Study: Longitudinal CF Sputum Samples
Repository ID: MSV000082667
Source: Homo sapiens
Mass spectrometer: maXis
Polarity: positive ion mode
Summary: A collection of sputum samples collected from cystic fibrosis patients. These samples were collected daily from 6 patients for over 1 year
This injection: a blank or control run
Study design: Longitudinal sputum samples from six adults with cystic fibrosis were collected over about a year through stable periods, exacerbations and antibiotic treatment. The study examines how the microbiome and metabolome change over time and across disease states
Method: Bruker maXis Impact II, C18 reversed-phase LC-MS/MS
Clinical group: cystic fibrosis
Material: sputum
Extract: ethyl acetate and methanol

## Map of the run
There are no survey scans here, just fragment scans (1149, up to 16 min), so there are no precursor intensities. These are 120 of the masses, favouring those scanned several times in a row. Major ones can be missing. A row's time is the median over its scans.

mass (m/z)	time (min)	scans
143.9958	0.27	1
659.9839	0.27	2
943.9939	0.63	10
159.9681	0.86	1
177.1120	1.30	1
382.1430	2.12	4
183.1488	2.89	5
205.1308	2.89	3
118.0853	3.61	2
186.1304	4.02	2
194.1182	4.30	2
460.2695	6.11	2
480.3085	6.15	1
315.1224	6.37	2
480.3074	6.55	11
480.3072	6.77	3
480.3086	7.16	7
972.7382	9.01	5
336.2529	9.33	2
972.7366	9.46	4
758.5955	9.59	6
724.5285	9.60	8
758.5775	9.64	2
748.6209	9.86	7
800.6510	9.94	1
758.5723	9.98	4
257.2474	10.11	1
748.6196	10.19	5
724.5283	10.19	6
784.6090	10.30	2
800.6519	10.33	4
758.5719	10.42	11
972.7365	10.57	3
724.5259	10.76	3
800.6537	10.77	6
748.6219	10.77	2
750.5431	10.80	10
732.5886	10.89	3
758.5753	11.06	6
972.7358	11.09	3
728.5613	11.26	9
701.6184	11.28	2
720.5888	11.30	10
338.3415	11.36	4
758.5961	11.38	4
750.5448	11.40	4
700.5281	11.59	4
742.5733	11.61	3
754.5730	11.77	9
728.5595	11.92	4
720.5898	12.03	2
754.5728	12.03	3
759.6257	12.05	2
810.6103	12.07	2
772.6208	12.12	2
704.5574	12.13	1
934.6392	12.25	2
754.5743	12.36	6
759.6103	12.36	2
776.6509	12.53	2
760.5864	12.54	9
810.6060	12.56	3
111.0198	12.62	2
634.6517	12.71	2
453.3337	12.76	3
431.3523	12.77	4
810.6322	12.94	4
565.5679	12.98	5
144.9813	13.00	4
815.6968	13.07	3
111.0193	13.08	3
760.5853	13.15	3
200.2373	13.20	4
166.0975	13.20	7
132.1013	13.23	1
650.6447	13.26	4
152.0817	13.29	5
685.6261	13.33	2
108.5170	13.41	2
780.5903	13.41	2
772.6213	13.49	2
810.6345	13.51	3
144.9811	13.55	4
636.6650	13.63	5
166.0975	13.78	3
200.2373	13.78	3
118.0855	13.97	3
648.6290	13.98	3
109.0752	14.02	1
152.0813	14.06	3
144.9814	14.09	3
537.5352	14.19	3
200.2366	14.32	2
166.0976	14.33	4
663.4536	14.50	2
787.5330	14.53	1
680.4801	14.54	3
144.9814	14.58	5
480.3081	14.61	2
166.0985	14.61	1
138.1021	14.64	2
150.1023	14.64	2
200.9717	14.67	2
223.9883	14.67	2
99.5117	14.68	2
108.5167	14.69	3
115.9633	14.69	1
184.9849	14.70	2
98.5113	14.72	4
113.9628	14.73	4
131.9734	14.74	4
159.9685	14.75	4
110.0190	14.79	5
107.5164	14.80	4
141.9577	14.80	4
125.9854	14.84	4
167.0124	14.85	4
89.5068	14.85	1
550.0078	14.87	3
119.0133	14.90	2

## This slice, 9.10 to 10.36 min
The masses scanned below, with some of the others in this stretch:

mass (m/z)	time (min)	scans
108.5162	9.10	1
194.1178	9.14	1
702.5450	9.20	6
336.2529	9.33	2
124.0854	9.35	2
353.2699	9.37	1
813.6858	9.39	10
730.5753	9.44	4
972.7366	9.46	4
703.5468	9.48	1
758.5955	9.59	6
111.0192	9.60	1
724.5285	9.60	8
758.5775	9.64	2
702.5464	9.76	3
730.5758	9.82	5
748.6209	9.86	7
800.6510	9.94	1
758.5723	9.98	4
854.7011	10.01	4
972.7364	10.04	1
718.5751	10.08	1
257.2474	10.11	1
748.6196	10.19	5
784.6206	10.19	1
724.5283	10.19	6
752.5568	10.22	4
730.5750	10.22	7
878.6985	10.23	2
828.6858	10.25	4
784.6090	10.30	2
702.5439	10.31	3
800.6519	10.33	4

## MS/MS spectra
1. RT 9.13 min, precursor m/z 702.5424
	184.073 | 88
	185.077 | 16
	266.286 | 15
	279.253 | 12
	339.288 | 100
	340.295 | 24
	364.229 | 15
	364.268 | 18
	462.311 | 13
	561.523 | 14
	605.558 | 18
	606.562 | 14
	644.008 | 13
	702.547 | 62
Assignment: Best ion formula, uncertain: C39H77NO7P+. Confidence 0.74.
Assigned peaks: 702.547 = C39H77NO7P+ precursor; 561.523 = C37H69O3+ loss of C2H8NO4P; 339.288 = C21H39O3+; 266.286 = C18H36N+

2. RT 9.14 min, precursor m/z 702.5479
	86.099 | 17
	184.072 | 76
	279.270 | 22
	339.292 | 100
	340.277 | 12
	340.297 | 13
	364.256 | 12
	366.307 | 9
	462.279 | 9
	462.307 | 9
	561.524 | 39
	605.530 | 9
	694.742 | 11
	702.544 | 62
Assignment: Best ion formula, uncertain: C39H77NO7P+. This scan alone may not settle the call. Confidence 0.72.
Assigned peaks: 702.544 = C39H77NO7P+ precursor; 561.524 = C37H69O3+ loss of C2H8NO4P; 279.270 = C19H35O+

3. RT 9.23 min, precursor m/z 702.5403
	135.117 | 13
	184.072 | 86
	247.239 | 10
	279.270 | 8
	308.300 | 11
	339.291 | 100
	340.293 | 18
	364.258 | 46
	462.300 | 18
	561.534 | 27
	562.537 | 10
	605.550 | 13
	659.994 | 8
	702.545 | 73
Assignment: Best ion formula, uncertain: C39H77NO7P+. Confidence 0.83.
Assigned peaks: 702.545 = C39H77NO7P+ precursor; 605.550 = C39H73O4+ loss of H4NO3P; 561.534 = C34H74O3P+ loss of C5H3NO4; 462.300 = C23H45NO6P+; 364.258 = C18H39NO4P+; 279.270 = C19H35O+; 247.239 = C18H31+; 135.117 = C10H15+

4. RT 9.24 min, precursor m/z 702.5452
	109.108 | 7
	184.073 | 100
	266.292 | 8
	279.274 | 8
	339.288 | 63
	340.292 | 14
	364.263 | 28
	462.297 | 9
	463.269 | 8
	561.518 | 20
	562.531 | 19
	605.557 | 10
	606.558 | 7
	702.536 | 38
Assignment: Best ion formula, uncertain: C39H77NO7P+. Confidence 0.57. Class: Glycerophospholipids.
Assigned peaks: 702.536 = C39H77NO7P+ precursor; 562.531 = C33H73NO3P+ loss of C6H4O4; 462.297 = C23H45NO6P+; 339.288 = C21H39O3+

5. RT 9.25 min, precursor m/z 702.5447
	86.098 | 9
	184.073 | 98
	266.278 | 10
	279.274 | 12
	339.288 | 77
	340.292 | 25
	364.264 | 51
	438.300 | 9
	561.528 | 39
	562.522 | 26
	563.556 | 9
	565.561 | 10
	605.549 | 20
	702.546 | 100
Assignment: Best ion formula, uncertain: C39H77NO7P+. Confidence 0.74.
Assigned peaks: 702.546 = C39H77NO7P+ precursor; 605.549 = C39H73O4+ loss of H4NO3P; 561.528 = C37H69O3+ loss of C2H8NO4P; 438.300 = C21H45NO6P+; 364.264 = C25H34NO+; 339.288 = C21H39O3+; 86.098 = C5H12N+

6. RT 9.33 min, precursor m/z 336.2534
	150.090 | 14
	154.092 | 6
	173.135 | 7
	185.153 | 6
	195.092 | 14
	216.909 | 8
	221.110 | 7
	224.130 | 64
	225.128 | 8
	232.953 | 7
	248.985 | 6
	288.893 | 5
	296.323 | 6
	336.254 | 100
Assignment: Ion formula C20H34NO3+; adduct and structure open. Confidence 0.94.
Assigned peaks: 336.254 = C20H34NO3+ precursor; 224.130 = C12H18NO3+ loss of C8H16; 185.153 = C11H21O2+ loss of C9H13NO; 150.090 = C9H12NO+ loss of C11H22O2

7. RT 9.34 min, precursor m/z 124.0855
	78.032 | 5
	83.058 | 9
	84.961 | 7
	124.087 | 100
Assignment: Best ion formula, uncertain: C6H10N3+. This scan alone may not settle the call.

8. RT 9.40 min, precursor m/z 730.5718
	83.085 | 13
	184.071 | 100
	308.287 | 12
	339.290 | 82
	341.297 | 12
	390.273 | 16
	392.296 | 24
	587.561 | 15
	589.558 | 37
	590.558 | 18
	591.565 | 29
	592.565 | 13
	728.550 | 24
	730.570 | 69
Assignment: Best ion formula, uncertain: C41H81NO7P+. Confidence 0.78. Class: Glycerophospholipids.
Assigned peaks: 730.570 = C41H81NO7P+ precursor; 592.565 = C38H74NO3+ loss of C3H7O4P; 590.558 = C35H77NO3P+ loss of C6H4O4; 589.558 = C39H73O3+ loss of C2H8NO4P; 392.296 = C27H38NO+; 390.273 = C20H41NO4P+; 339.290 = C21H39O3+; 83.085 = C6H11+

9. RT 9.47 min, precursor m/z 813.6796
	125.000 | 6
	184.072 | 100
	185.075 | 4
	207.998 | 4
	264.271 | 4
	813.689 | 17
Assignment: Level 3: SM 42:2;O2 | C47H93N2O6P | [M+H]+.
Assigned peaks: 813.689 = C47H94N2O6P+ precursor; 125.000 = C2H6O4P+

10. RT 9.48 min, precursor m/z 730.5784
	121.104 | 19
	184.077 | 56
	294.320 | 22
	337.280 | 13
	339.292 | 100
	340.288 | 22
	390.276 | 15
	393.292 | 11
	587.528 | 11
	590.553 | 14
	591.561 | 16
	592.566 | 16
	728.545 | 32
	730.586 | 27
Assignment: Ion formula C41H81NO7P+; adduct and structure open. This scan alone may not settle the call. Confidence 0.96.
Assigned peaks: 592.566 = C38H74NO3+ loss of C3H7O4P

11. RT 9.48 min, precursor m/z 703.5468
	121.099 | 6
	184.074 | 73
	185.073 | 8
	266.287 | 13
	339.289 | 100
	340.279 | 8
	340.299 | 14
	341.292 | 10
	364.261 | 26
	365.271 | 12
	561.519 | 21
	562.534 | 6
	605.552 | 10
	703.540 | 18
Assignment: Best ion formula, uncertain: C39H77NO7P+. What was isolated is the M+1 isotope of that ion. Confidence 0.79.

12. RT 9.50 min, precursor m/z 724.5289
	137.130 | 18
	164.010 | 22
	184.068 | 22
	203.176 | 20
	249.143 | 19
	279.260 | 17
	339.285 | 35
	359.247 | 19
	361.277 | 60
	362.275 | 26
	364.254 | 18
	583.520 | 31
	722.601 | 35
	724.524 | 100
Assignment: Best ion formula, uncertain: C41H75NO7P+.

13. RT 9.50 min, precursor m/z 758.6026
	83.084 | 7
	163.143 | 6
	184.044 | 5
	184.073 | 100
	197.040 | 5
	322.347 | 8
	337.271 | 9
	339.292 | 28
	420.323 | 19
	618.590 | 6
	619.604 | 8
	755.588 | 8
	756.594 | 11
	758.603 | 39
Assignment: Best ion formula, uncertain: C43H85NO7P+. Confidence 0.74.
Assigned peaks: 758.603 = C43H85NO7P+ precursor; 619.604 = C41H79O3+ loss of C2H6NO4P; 618.590 = C37H81NO3P+ loss of C6H4O4; 420.323 = C22H47NO4P+; 337.271 = C21H37O3+; 322.347 = C22H44N+

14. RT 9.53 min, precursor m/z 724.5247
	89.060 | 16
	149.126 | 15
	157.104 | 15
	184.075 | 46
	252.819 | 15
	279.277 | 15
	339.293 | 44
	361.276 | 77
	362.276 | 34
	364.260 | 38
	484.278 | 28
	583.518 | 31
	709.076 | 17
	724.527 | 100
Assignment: Best ion formula, uncertain: C41H75NO7P+. Confidence 0.58.
Assigned peaks: 724.527 = C41H75NO7P+ precursor; 583.518 = C36H72O3P+ loss of C5H3NO4; 484.278 = C25H43NO6P+

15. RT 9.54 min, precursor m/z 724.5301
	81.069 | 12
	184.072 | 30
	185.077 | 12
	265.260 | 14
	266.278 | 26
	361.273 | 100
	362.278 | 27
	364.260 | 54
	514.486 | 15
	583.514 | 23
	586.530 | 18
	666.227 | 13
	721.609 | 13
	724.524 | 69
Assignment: Best ion formula, uncertain: C41H75NO7P+. Confidence 0.74. Class: Glycerophospholipids.
Assigned peaks: 724.524 = C41H75NO7P+ precursor; 361.273 = C23H37O3+; 81.069 = C6H9+

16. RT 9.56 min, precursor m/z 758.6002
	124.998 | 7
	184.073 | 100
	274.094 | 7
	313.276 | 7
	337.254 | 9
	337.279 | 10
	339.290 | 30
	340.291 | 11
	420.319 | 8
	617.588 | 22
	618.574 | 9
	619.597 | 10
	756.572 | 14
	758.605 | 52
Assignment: Best ion formula, uncertain: C43H85NO7P+. Confidence 0.57.
Assigned peaks: 758.605 = C43H85NO7P+ precursor; 617.588 = C41H77O3+ loss of C2H8NO4P; 339.290 = C21H39O3+; 337.254 = C24H33O+

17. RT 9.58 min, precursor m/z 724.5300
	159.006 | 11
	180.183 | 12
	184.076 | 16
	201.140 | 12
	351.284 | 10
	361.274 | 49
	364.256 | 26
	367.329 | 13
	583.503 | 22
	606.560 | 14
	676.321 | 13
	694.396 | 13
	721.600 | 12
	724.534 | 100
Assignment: No formula scored well. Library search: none.

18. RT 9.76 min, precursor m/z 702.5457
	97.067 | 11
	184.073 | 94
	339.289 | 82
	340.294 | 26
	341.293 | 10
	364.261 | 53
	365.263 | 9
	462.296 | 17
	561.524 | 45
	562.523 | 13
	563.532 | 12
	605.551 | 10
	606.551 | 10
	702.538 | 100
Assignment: Best ion formula, uncertain: C39H77NO7P+. Confidence 0.74. Class: Glycerophospholipids.
Assigned peaks: 702.538 = C39H77NO7P+ precursor; 605.551 = C39H73O4+ loss of H4NO3P; 561.524 = C37H69O3+ loss of C2H8NO4P; 462.296 = C23H45NO6P+; 339.289 = C21H39O3+

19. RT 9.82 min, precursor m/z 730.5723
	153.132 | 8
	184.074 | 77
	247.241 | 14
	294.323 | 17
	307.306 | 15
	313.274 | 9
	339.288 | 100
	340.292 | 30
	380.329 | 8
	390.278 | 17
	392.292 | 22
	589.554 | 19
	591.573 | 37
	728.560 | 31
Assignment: Ion formula C41H81NO7P+; adduct and structure open. Confidence 0.92.
Assigned peaks: 591.573 = C39H75O3+ loss of C2H6NO4P; 589.554 = C39H73O3+ loss of C2H8NO4P; 339.288 = C21H39O3+; 313.274 = C19H37O3+; 247.241 = C18H31+

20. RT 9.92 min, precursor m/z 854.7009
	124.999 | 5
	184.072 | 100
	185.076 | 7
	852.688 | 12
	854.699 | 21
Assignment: [M+H]+ of PC O-42:3, C50H96NO7P (rule-based lipid annotation). Sum composition; the individual chains are not resolved.
Assigned peaks: 854.699 = C50H97NO7P+ precursor; 124.999 = C2H6O4P+

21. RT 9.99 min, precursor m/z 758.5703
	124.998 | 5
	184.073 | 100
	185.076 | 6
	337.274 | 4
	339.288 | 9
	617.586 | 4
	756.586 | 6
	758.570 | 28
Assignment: phosphatidylcholine; PC 34:2; C42H80NO8P; [M+H]+.
Assigned peaks: 758.570 = C42H81NO8P+ precursor; 617.586 = C41H77O3+ loss of CH4NO5P; 339.288 = C21H39O3+

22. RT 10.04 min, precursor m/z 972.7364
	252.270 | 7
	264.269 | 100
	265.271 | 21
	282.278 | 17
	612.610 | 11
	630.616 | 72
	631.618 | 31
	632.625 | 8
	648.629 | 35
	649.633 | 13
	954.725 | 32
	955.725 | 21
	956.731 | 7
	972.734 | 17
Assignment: Likely formula C54H101NO13 ([M+H]+, ion C54H102NO13+). Confidence 0.97.
Assigned peaks: 972.734 = C54H102NO13+ precursor; 954.725 = C54H100NO12+ loss of H2O; 648.629 = C42H82NO3+; 630.616 = C42H80NO2+; 612.610 = C42H78NO+; 282.278 = C18H36NO+; 264.269 = C18H34N+; 252.270 = C17H34N+

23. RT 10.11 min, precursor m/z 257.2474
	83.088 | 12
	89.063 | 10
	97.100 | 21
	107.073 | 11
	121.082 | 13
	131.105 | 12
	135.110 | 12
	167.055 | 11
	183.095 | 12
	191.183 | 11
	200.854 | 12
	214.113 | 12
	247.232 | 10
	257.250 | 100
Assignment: No formula scored well. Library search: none.

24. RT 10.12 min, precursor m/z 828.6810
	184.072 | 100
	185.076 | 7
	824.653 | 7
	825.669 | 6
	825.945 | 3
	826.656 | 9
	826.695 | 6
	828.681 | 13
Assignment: ether phosphatidylcholine; PC O-40:2; C48H94NO7P; [M+H]+.

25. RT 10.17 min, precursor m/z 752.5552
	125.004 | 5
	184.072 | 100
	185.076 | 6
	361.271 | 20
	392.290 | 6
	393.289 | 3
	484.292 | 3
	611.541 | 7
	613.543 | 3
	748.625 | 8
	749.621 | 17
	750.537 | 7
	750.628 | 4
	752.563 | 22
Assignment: Ion formula C41H80NNaO7P+; adduct and structure open. This ion alone may not settle the call. Confidence 0.93.
Assigned peaks: 752.563 = C41H80NNaO7P+ precursor; 611.541 = C39H72NaO3+ loss of C2H8NO4P

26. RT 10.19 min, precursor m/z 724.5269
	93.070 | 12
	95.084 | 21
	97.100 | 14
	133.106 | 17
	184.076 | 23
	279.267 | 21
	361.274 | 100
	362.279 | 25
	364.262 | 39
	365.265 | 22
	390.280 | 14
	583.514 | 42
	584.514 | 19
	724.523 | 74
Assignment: Ion formula C41H75NO7P+; adduct and structure open. Confidence 0.99. Class: Glycerophospholipids.
Assigned peaks: 724.523 = C41H75NO7P+ precursor; 390.280 = C27H36NO+; 365.265 = C22H37O4+; 361.274 = C23H37O3+; 279.267 = C19H35O+; 97.100 = C7H13+; 95.084 = C7H11+; 93.070 = C7H9+

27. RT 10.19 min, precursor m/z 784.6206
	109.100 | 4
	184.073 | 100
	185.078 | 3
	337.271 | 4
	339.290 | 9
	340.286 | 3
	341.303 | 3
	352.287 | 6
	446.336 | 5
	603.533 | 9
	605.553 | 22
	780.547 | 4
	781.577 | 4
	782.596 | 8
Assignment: Best ion formula, uncertain: C45H87NO7P+. Confidence 0.60.
Assigned peaks: 605.553 = C39H73O4+ loss of C6H14NO3P; 603.533 = C39H71O4+ loss of C6H16NO3P; 446.336 = C24H49NO4P+; 339.290 = C21H39O3+; 337.271 = C21H37O3+

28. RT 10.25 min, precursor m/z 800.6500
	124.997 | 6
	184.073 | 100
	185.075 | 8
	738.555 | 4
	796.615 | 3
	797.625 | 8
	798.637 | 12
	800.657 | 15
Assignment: Level 3: PC O-38:2 | C46H90NO7P | [M+H]+.

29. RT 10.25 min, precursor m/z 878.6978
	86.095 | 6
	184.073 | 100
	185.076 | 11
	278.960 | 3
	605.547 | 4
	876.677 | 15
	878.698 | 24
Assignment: Likely formula C52H96NO7P ([M+H]+, ion C52H97NO7P+). Confidence 0.81.
Assigned peaks: 878.698 = C52H97NO7P+ precursor; 86.095 = C5H12N+

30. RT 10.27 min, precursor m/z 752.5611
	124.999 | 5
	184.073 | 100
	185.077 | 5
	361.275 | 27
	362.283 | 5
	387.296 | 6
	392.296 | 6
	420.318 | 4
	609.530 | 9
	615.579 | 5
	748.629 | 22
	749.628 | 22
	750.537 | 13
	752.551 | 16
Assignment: Best ion formula, uncertain: C41H80NNaO7P+. This ion alone may not settle the call. Confidence 0.87.
Assigned peaks: 752.551 = C41H80NNaO7P+ precursor; 361.275 = C23H37O3+

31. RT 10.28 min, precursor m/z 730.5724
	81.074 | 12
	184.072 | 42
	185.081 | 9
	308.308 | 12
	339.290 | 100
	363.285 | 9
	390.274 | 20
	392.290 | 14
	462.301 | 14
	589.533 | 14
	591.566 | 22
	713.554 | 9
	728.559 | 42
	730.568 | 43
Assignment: Ion formula C41H81NO7P+; adduct and structure open. Confidence 0.94. Class: Glycerophospholipids.
Assigned peaks: 730.568 = C41H81NO7P+ precursor; 589.533 = C35H74O4P+ loss of C6H7NO3; 462.301 = C23H45NO6P+; 392.290 = C20H43NO4P+; 390.274 = C20H41NO4P+; 339.290 = C21H39O3+; 185.081 = C9H13O4+

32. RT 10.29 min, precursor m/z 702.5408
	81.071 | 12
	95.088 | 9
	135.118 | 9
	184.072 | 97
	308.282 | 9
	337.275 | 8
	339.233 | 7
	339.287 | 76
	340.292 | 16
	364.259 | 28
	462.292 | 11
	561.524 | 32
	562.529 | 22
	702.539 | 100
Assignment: Best ion formula, uncertain: C39H77NO7P+. Confidence 0.74. Class: Glycerophospholipids.
Assigned peaks: 702.539 = C39H77NO7P+ precursor; 562.529 = C33H73NO3P+ loss of C6H4O4; 561.524 = C37H69O3+ loss of C2H8NO4P; 339.287 = C21H39O3+; 339.233 = C23H31O2+; 337.275 = C21H37O3+; 135.118 = C10H15+; 81.071 = C6H9+

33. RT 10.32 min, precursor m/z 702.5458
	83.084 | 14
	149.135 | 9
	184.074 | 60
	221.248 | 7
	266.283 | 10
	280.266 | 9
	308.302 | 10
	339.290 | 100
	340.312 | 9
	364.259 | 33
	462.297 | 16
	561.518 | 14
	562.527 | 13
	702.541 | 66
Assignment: Best ion formula, uncertain: C39H77NO7P+. Confidence 0.81.
Assigned peaks: 562.527 = C33H73NO3P+ loss of C6H4O4; 462.297 = C23H45NO6P+; 364.259 = C18H39NO4P+; 339.290 = C21H39O3+; 266.283 = C18H36N+; 83.084 = C6H11+

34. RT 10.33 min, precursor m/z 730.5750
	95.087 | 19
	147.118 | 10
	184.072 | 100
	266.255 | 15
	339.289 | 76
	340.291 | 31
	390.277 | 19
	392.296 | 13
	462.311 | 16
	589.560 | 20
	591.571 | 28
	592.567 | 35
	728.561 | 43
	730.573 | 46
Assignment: Best ion formula, uncertain: C41H81NO7P+. Confidence 0.80.
Assigned peaks: 730.573 = C41H81NO7P+ precursor; 592.567 = C38H74NO3+ loss of C3H7O4P; 591.571 = C39H75O3+ loss of C2H6NO4P; 392.296 = C27H38NO+; 339.289 = C21H39O3+

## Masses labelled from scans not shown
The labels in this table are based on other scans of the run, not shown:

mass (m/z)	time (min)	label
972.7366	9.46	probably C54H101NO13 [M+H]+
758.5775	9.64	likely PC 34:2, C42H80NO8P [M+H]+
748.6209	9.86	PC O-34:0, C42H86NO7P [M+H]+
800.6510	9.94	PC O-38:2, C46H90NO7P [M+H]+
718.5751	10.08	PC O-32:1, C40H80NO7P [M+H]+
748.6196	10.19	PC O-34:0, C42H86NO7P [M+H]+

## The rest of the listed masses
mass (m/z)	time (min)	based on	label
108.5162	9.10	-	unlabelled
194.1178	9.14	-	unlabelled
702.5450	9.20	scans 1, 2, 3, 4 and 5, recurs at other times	tentatively C39H77NO7P+ (perhaps background, or a peak's tail)
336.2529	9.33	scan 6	C20H34NO3+
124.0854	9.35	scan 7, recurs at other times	tentatively C6H10N3+ (perhaps background, or a peak's tail)
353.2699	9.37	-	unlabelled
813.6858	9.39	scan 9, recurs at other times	SM 42:2;O2, C47H93N2O6P [M+H]+ (perhaps background, or a peak's tail)
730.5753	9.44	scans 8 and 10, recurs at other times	tentatively C41H81NO7P+ (perhaps background, or a peak's tail)
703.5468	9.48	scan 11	perhaps an isotope peak of C39H77NO7P+
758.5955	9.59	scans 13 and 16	tentatively C43H85NO7P+
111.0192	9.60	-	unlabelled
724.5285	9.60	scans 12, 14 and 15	tentatively C41H75NO7P+
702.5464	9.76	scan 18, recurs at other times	tentatively C39H77NO7P+ (perhaps background, or a peak's tail)
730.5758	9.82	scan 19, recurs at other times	C41H81NO7P+ (perhaps background, or a peak's tail)
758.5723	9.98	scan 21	PC 34:2, C42H80NO8P [M+H]+
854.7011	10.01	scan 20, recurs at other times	PC O-42:3, C50H96NO7P [M+H]+ (perhaps background, or a peak's tail)
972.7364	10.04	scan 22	probably C54H101NO13 [M+H]+
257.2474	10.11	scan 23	unlabelled
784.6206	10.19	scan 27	tentatively C45H87NO7P+
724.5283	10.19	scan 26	C41H75NO7P+
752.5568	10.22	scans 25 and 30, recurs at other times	probably C41H80NNaO7P+ (perhaps background, or a peak's tail)
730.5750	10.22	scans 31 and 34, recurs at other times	C41H81NO7P+ (perhaps background, or a peak's tail)
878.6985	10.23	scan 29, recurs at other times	probably C52H96NO7P [M+H]+ (perhaps background, or a peak's tail)
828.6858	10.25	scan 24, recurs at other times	PC O-40:2, C48H94NO7P [M+H]+ (perhaps background, or a peak's tail)
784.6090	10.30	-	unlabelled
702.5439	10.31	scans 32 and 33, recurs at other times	tentatively C39H77NO7P+ (perhaps background, or a peak's tail)
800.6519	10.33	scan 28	PC O-38:2, C46H90NO7P [M+H]+